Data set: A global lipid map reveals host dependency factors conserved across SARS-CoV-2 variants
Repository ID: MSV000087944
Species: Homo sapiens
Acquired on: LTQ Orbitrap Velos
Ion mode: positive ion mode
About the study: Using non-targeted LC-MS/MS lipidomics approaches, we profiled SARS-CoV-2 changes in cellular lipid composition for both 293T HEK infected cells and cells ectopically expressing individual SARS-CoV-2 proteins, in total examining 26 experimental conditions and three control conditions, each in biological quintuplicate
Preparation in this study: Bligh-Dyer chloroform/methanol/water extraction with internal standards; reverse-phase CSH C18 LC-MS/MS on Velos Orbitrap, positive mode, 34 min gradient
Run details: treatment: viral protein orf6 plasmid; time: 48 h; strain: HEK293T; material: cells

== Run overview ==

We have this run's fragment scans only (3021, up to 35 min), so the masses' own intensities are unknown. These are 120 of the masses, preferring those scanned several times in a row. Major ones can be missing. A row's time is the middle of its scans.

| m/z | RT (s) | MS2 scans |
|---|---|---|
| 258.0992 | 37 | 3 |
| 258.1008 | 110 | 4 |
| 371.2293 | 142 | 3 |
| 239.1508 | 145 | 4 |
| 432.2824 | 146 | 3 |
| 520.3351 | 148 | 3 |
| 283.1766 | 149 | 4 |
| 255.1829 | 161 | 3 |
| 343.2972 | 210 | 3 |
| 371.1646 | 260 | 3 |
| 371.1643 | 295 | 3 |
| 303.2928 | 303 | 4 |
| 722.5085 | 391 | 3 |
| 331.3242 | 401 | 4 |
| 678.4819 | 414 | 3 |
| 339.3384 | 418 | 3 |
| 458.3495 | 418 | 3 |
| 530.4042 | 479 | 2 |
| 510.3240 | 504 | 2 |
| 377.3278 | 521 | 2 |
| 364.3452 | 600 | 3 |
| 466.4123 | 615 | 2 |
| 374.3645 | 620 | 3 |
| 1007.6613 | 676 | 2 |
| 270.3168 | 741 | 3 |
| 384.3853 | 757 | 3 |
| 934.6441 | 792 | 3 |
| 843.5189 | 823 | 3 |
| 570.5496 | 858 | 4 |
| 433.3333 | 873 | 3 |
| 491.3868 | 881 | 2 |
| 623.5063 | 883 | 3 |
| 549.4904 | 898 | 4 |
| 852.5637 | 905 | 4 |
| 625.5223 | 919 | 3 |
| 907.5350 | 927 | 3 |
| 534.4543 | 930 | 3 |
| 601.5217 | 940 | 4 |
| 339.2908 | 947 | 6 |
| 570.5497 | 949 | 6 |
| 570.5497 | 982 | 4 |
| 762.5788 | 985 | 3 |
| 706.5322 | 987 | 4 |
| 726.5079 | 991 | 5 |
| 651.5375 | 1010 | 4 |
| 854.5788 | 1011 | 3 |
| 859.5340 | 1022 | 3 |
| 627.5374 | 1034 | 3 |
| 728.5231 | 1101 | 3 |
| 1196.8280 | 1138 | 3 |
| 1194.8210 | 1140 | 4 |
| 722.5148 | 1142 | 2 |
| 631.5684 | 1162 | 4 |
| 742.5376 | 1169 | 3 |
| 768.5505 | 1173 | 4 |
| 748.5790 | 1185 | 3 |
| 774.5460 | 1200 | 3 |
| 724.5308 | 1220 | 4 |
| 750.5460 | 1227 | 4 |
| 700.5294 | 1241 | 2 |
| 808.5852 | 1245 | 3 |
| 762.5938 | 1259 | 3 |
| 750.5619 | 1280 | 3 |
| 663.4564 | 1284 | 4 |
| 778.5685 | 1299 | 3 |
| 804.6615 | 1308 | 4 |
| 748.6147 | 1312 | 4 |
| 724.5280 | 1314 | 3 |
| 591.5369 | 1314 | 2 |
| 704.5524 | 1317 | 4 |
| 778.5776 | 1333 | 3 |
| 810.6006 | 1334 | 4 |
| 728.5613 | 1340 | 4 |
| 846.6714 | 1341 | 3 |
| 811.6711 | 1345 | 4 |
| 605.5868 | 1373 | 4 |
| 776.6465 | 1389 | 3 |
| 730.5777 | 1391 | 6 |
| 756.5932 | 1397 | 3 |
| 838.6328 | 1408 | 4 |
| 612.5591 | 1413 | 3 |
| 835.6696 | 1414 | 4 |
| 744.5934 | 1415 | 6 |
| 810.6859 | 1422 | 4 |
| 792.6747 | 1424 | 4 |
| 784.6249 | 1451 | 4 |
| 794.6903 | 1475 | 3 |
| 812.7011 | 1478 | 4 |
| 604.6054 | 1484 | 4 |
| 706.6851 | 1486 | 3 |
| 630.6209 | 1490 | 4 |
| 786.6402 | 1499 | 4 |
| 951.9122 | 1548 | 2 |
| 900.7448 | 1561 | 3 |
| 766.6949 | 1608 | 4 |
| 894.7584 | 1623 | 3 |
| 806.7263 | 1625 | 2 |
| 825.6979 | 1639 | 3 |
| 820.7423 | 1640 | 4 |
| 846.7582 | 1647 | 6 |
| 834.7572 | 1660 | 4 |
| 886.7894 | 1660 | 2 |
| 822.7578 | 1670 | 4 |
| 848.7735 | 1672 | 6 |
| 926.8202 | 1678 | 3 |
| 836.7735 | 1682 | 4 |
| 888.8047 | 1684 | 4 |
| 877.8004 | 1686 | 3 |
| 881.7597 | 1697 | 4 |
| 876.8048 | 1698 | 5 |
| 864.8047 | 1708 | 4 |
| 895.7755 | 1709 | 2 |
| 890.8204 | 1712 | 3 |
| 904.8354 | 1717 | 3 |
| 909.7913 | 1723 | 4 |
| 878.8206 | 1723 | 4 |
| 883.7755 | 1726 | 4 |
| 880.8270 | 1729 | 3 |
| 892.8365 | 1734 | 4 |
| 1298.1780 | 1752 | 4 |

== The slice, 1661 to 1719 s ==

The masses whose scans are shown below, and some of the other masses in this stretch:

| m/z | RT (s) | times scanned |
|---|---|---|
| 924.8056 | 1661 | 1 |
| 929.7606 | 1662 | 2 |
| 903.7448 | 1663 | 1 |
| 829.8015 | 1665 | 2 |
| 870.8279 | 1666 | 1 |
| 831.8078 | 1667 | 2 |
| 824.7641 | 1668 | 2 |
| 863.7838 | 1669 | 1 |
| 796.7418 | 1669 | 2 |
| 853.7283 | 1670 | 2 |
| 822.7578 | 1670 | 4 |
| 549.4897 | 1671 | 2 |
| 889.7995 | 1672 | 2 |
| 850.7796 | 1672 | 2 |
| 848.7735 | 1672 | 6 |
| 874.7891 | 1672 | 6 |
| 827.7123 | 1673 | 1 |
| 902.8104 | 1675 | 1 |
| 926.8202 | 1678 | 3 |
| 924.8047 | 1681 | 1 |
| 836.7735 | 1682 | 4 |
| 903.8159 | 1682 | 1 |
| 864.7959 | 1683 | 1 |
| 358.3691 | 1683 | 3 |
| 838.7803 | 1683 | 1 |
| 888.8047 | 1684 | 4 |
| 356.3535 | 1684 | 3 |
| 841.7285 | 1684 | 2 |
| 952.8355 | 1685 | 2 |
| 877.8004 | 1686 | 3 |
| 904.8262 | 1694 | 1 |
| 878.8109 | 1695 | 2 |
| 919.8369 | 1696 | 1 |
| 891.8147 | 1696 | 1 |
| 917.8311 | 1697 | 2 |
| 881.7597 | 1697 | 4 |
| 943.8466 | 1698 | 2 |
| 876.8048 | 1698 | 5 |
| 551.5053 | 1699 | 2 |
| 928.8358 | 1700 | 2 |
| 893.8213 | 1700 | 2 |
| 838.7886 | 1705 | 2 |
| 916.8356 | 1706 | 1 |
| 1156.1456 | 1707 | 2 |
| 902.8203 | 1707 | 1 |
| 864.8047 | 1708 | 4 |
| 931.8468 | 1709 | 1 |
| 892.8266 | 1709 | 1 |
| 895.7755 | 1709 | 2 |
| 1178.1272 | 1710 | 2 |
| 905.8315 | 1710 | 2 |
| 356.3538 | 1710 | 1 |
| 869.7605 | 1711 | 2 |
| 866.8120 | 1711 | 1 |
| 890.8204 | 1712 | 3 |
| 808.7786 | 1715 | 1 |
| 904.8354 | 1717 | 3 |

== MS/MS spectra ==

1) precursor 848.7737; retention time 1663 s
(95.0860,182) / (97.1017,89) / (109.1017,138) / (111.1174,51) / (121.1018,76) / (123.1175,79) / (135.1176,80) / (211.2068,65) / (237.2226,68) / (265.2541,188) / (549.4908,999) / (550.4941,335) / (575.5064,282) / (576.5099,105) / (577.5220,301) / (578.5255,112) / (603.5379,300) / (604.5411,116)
[M+NH4]+ of TG 50:2, C53H98O6 (rule-based lipid annotation).
Assigned peaks: 603.5379 = C39H71O4+; 577.5220 = C37H69O4+; 575.5064 = C37H67O4+; 549.4908 = C35H65O4+; 265.2541 = C18H33O+; 237.2226 = C16H29O+; 211.2068 = C14H27O+; 135.1176 = C10H15+; 123.1175 = C9H15+; 121.1018 = C9H13+; 111.1174 = C8H15+; 109.1017 = C8H13+; 97.1017 = C7H13+; 95.0860 = C7H11+

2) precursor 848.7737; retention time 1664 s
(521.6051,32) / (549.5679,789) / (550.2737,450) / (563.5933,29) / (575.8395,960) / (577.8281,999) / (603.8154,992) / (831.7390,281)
Best ion formula, uncertain: C53H102NO6+. Much of the strong signal is not assigned to this ion.

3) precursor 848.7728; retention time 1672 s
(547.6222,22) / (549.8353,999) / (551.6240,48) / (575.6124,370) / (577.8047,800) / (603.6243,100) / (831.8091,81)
Best ion formula, uncertain: C53H102NO6+. Much of the strong signal is not assigned to this ion.

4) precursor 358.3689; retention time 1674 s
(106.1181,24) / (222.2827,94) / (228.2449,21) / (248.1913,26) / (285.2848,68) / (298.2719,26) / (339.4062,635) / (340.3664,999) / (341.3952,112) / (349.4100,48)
The ion is C22H48NO2+. This scan alone may not settle the call.

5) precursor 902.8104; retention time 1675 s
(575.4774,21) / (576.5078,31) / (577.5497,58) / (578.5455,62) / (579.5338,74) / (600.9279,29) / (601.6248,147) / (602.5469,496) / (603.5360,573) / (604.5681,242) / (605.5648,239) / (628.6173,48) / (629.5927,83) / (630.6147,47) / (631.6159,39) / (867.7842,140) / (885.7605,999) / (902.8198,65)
Best ion formula, uncertain: C57H106NO6+. What was isolated is the M+2 isotope of that ion.

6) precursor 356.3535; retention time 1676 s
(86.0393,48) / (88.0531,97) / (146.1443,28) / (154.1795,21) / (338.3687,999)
The ion is C22H46NO2+. Much of the strong signal is not assigned to this ion.

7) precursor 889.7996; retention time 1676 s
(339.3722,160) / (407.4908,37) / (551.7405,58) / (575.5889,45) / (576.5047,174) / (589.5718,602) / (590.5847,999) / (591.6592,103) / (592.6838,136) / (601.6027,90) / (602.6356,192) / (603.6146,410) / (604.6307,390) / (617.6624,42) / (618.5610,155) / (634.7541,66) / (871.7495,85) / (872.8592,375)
Best ion formula, uncertain: C55H105N2O6+. This ion alone may not settle the call.

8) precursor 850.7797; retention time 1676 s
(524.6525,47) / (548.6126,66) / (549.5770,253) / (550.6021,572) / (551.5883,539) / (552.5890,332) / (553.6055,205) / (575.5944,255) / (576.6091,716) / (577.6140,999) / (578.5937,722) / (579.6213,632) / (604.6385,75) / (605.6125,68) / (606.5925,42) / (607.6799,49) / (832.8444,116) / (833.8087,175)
Best ion formula, uncertain: C53H102NO6+. What was isolated is the M+2 isotope of that ion.

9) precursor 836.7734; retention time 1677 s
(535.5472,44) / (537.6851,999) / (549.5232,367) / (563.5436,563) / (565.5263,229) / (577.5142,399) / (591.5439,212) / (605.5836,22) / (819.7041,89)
Best ion formula, uncertain: C52H102NO6+.

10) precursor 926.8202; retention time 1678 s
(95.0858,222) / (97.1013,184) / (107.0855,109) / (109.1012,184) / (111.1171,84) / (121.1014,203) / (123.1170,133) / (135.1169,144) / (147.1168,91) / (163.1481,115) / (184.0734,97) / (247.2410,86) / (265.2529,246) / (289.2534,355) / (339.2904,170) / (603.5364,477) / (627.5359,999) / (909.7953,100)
triacylglycerol; TG 56:5; C59H104O6; [M+NH4]+.
Assigned peaks: 909.7953 = C59H105O6+ loss of NH3; 627.5359 = C41H71O4+; 603.5364 = C39H71O4+; 339.2904 = C21H39O3+; 289.2534 = C20H33O+; 265.2529 = C18H33O+; 163.1481 = C12H19+; 147.1168 = C11H15+; 135.1169 = C10H15+; 123.1170 = C9H15+; 121.1014 = C9H13+; 111.1171 = C8H15+; 109.1012 = C8H13+; 107.0855 = C8H11+; 97.1013 = C7H13+; 95.0858 = C7H11+

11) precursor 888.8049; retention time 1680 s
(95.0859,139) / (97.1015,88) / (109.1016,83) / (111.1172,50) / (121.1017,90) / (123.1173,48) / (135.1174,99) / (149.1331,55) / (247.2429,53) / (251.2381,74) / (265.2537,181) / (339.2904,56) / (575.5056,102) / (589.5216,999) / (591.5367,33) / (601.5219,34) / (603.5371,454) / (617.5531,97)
triacylglycerol; TG 53:3; C56H102O6; [M+NH4]+.
Assigned peaks: 617.5531 = C40H73O4+; 603.5371 = C39H71O4+; 589.5216 = C38H69O4+; 575.5056 = C37H67O4+; 339.2904 = C21H39O3+; 265.2537 = C18H33O+; 251.2381 = C17H31O+; 247.2429 = C18H31+; 149.1331 = C11H17+; 135.1174 = C10H15+; 123.1173 = C9H15+; 121.1017 = C9H13+; 111.1172 = C8H15+; 109.1016 = C8H13+; 97.1015 = C7H13+; 95.0859 = C7H11+

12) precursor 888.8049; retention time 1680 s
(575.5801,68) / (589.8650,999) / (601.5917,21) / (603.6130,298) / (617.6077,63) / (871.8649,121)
Best ion formula, uncertain: C56H106NO6+. Much of the strong signal is not assigned to this ion.

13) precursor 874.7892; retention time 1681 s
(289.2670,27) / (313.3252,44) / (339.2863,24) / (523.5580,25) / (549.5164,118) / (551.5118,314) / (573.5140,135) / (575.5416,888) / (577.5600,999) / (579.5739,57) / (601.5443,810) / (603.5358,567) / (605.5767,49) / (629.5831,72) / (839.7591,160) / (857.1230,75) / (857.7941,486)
Best ion formula, uncertain: C55H104NO6+.
Assigned peaks: 603.5358 = C39H71O4+; 601.5443 = C36H73O6+; 579.5739 = C38H75O3+; 577.5600 = C38H73O3+; 575.5416 = C38H71O3+; 573.5140 = C37H67NO3+•

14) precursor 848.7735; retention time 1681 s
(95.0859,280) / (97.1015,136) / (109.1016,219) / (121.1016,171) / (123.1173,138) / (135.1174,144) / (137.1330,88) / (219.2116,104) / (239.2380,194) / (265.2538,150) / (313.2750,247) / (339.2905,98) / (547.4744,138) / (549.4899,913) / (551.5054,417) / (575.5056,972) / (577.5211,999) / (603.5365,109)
[M+NH4]+ of TG 50:2, C53H98O6 (rule-based lipid annotation).
Assigned peaks: 603.5365 = C39H71O4+; 577.5211 = C37H69O4+; 575.5056 = C37H67O4+; 551.5054 = C35H67O4+; 549.4899 = C35H65O4+; 547.4744 = C35H63O4+; 339.2905 = C21H39O3+; 313.2750 = C19H37O3+; 265.2538 = C18H33O+; 239.2380 = C16H31O+; 219.2116 = C16H27+; 137.1330 = C10H17+; 135.1174 = C10H15+; 123.1173 = C9H15+; 121.1016 = C9H13+; 109.1016 = C8H13+; 97.1015 = C7H13+; 95.0859 = C7H11+

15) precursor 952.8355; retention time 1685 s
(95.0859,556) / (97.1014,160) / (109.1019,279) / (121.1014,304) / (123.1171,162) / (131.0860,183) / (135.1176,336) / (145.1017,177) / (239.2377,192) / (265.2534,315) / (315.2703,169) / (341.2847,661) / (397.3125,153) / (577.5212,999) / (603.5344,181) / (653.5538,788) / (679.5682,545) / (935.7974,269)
The ion is C61H110NO6+. Class: Glycerolipids.
Assigned peaks: 679.5682 = C45H75O4+; 653.5538 = C43H73O4+; 577.5212 = C37H69O4+; 397.3125 = C27H41O2+; 341.2847 = C24H37O+; 315.2703 = C22H35O+; 265.2534 = C18H33O+; 239.2377 = C16H31O+; 145.1017 = C11H13+; 135.1176 = C10H15+; 131.0860 = C10H11+; 123.1171 = C9H15+; 121.1014 = C9H13+; 109.1019 = C8H13+; 97.1014 = C7H13+; 95.0859 = C7H11+

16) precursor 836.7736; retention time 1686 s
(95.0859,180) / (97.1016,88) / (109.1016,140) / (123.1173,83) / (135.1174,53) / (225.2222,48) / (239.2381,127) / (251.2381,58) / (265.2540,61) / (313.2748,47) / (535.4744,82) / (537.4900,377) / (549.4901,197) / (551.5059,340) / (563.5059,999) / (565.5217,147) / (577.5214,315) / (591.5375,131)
triacylglycerol; TG 49:1; C52H98O6; [M+NH4]+.
Assigned peaks: 591.5375 = C38H71O4+; 577.5214 = C37H69O4+; 565.5217 = C36H69O4+; 563.5059 = C36H67O4+; 551.5059 = C35H67O4+; 549.4901 = C35H65O4+; 537.4900 = C34H65O4+; 535.4744 = C34H63O4+; 313.2748 = C19H37O3+; 265.2540 = C18H33O+; 251.2381 = C17H31O+; 239.2381 = C16H31O+; 225.2222 = C15H29O+; 135.1174 = C10H15+; 123.1173 = C9H15+; 109.1016 = C8H13+; 97.1016 = C7H13+; 95.0859 = C7H11+

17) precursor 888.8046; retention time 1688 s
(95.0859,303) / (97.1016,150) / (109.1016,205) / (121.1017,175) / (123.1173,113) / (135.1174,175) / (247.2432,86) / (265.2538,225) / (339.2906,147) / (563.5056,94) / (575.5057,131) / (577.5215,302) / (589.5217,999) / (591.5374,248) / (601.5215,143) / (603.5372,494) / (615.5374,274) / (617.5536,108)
[M+NH4]+ of TG 53:3, C56H102O6 (rule-based lipid annotation).
Assigned peaks: 617.5536 = C40H73O4+; 615.5374 = C40H71O4+; 603.5372 = C39H71O4+; 601.5215 = C39H69O4+; 591.5374 = C38H71O4+; 589.5217 = C38H69O4+; 577.5215 = C37H69O4+; 575.5057 = C37H67O4+; 563.5056 = C36H67O4+; 339.2906 = C21H39O3+; 265.2538 = C18H33O+; 247.2432 = C18H31+; 135.1174 = C10H15+; 123.1173 = C9H15+; 121.1017 = C9H13+; 109.1016 = C8H13+; 97.1016 = C7H13+; 95.0859 = C7H11+

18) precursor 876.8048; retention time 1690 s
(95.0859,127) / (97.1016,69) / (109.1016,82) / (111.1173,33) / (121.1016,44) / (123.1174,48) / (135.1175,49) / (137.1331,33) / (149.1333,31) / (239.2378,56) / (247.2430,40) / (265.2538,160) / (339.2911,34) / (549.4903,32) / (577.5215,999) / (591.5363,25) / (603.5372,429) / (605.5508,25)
[M+NH4]+ of TG 52:2, C55H102O6 (rule-based lipid annotation).
Assigned peaks: 603.5372 = C39H71O4+; 577.5215 = C37H69O4+; 265.2538 = C18H33O+; 247.2430 = C18H31+; 239.2378 = C16H31O+; 135.1175 = C10H15+; 123.1174 = C9H15+; 121.1016 = C9H13+; 109.1016 = C8H13+; 97.1016 = C7H13+; 95.0859 = C7H11+

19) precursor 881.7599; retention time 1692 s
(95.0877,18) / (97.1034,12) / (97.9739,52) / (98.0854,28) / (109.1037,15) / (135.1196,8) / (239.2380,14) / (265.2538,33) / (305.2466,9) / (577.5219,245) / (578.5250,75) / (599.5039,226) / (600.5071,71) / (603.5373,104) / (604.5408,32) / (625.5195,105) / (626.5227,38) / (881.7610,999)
Appears at about the same time as scan 18, and together they fit one molecule, C55H102O6, as [M+NH4]+ there and [M+Na]+ here. That would make the ion C55H102NaO6+.
Assigned peaks: 881.7610 = C55H102NaO6+ (precursor); 625.5195 = C39H70NaO4+; 603.5373 = C39H71O4+; 599.5039 = C37H68NaO4+; 577.5219 = C37H69O4+; 265.2538 = C18H33O+; 239.2380 = C16H31O+

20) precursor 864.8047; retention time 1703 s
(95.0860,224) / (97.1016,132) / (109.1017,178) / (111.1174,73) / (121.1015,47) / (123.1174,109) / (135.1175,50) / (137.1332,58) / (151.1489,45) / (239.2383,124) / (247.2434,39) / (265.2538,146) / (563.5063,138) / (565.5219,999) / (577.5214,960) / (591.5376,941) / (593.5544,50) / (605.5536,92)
Lipid: TG 51:1 (C54H102O6, [M+NH4]+).
Assigned peaks: 605.5536 = C39H73O4+; 593.5544 = C38H73O4+; 591.5376 = C38H71O4+; 577.5214 = C37H69O4+; 565.5219 = C36H69O4+; 563.5063 = C36H67O4+; 265.2538 = C18H33O+; 239.2383 = C16H31O+; 151.1489 = C11H19+; 137.1332 = C10H17+; 135.1175 = C10H15+; 123.1174 = C9H15+; 121.1015 = C9H13+; 111.1174 = C8H15+; 109.1017 = C8H13+; 97.1016 = C7H13+; 95.0860 = C7H11+

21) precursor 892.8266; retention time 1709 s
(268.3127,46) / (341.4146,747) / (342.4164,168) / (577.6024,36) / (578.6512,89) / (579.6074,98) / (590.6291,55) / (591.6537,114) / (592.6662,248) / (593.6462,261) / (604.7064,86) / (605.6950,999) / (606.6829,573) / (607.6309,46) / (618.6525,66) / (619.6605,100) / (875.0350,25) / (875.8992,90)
Best ion formula, uncertain: C56H108NO6+. What was isolated is the M+2 isotope of that ion.

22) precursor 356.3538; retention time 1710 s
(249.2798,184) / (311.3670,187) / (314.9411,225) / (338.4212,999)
The ion is C22H46NO2+. Much of the strong signal is not assigned to this ion.

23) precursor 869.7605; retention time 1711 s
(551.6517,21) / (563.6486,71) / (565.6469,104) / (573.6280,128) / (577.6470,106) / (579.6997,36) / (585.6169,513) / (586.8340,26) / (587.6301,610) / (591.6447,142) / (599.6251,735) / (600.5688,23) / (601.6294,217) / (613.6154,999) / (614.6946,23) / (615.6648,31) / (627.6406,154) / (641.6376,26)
Elutes with scan 20, and together they fit one molecule, C54H102O6, as [M+NH4]+ there and [M+Na]+ here. So this ion is probably C54H102NaO6+.

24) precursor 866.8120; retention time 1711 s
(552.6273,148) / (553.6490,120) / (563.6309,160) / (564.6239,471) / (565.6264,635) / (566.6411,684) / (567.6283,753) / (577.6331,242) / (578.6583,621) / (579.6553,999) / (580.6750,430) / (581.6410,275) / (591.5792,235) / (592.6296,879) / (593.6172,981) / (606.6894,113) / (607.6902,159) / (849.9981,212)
Best ion formula, uncertain: C54H106NO6+. What was isolated is the M+2 isotope of that ion.

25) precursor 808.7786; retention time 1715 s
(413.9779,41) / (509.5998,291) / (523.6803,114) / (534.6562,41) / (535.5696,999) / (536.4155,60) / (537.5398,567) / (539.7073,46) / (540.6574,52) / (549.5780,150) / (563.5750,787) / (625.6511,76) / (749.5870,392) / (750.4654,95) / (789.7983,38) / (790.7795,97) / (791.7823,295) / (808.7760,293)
C51H102NO5+; most likely C51H101NO5 as [M+H]+. No structure assigned.

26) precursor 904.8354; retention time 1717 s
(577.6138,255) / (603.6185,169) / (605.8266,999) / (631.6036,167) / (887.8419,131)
Best ion formula, uncertain: C57H110NO6+. Much of the strong signal is not assigned to this ion.

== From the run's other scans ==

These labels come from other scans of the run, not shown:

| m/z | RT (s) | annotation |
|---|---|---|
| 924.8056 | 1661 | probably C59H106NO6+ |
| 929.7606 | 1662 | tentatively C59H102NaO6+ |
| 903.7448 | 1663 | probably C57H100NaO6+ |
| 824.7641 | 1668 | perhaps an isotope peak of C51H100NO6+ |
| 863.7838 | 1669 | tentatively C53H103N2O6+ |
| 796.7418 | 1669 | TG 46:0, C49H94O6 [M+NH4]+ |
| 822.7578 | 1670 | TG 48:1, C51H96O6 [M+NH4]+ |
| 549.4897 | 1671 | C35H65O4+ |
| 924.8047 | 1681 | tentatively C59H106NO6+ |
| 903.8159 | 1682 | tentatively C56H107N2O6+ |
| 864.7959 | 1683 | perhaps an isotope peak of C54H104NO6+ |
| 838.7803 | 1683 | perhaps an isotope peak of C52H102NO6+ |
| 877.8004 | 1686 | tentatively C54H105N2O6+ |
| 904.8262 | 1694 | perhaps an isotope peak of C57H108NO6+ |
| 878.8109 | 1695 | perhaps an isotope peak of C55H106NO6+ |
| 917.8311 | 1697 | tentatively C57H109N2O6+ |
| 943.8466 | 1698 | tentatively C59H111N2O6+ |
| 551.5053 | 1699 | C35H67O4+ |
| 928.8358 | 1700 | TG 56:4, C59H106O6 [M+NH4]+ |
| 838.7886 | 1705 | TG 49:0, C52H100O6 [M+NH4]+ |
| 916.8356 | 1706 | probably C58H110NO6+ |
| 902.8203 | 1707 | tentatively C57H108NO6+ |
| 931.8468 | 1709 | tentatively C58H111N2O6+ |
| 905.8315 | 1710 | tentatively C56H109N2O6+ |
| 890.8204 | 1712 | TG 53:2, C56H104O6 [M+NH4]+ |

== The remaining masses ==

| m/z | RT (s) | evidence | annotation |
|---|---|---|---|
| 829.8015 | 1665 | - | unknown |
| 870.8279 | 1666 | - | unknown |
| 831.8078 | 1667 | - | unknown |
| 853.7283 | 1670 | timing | probably [M+Na]+ of the molecule that gives 848.7735 (TG 50:2) |
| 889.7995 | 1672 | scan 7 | tentatively C55H105N2O6+ |
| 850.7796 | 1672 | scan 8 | perhaps an isotope peak of C53H102NO6+ |
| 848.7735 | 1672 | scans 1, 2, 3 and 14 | TG 50:2, C53H98O6 [M+NH4]+ |
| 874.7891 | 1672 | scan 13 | tentatively C55H104NO6+ |
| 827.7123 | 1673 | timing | probably [M+Na]+ of the molecule that gives 822.7578 (TG 48:1) |
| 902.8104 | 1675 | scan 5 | perhaps an isotope peak of C57H106NO6+ |
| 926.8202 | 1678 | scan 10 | TG 56:5, C59H104O6 [M+NH4]+ |
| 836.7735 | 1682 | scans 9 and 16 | TG 49:1, C52H98O6 [M+NH4]+ |
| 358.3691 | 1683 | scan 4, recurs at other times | probably C22H48NO2+ (perhaps background, or a peak's tail) |
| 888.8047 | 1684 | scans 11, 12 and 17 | TG 53:3, C56H102O6 [M+NH4]+ |
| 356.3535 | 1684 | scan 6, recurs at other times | probably C22H46NO2+ (the spectrum may be mixed) (perhaps background, or a peak's tail) |
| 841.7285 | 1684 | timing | probably [M+Na]+ of the molecule that gives 836.7735 (TG 49:1) |
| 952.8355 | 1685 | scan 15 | C61H110NO6+ |
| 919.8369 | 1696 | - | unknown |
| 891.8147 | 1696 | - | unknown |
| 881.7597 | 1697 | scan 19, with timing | probably [M+Na]+ of the molecule that gives 876.8048 (TG 52:2) |
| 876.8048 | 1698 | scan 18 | TG 52:2, C55H102O6 [M+NH4]+ |
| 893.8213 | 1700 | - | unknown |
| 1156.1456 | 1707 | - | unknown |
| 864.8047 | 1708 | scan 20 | TG 51:1, C54H102O6 [M+NH4]+ |
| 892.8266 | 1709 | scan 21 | perhaps an isotope peak of C56H108NO6+ |
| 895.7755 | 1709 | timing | probably [M+Na]+ of the molecule that gives 890.8204 (TG 53:2) |
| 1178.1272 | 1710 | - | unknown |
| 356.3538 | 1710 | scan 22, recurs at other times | probably C22H46NO2+ (the spectrum may be mixed) (perhaps background, or a peak's tail) |
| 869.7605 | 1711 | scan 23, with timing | probably [M+Na]+ of the molecule that gives 864.8047 (TG 51:1) |
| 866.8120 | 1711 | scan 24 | perhaps an isotope peak of C54H106NO6+ |
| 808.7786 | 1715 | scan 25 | probably C51H101NO5 [M+H]+ |
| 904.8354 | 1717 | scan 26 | tentatively C57H110NO6+ (the spectrum may be mixed) |

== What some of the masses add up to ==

- At 1670 s, 2 masses probably come from one molecule, TG 48:1 (C51H96O6): 822.7578 [M+NH4]+ and 827.7123 [M+Na]+.
- At 1672 s, 2 masses probably come from one molecule, TG 50:2 (C53H98O6): 848.7735 [M+NH4]+ and 853.7283 [M+Na]+.
- At 1682 s, 2 masses probably come from one molecule, TG 49:1 (C52H98O6): 836.7735 [M+NH4]+ and 841.7285 [M+Na]+.
- At 1698 s, 2 masses probably come from one molecule, TG 52:2 (C55H102O6): 876.8048 [M+NH4]+ and 881.7597 [M+Na]+.
- At 1708 s, 2 masses probably come from one molecule, TG 51:1 (C54H102O6): 864.8047 [M+NH4]+ and 869.7605 [M+Na]+.
- At 1712 s, 2 masses probably come from one molecule, TG 53:2 (C56H104O6): 890.8204 [M+NH4]+ and 895.7755 [M+Na]+.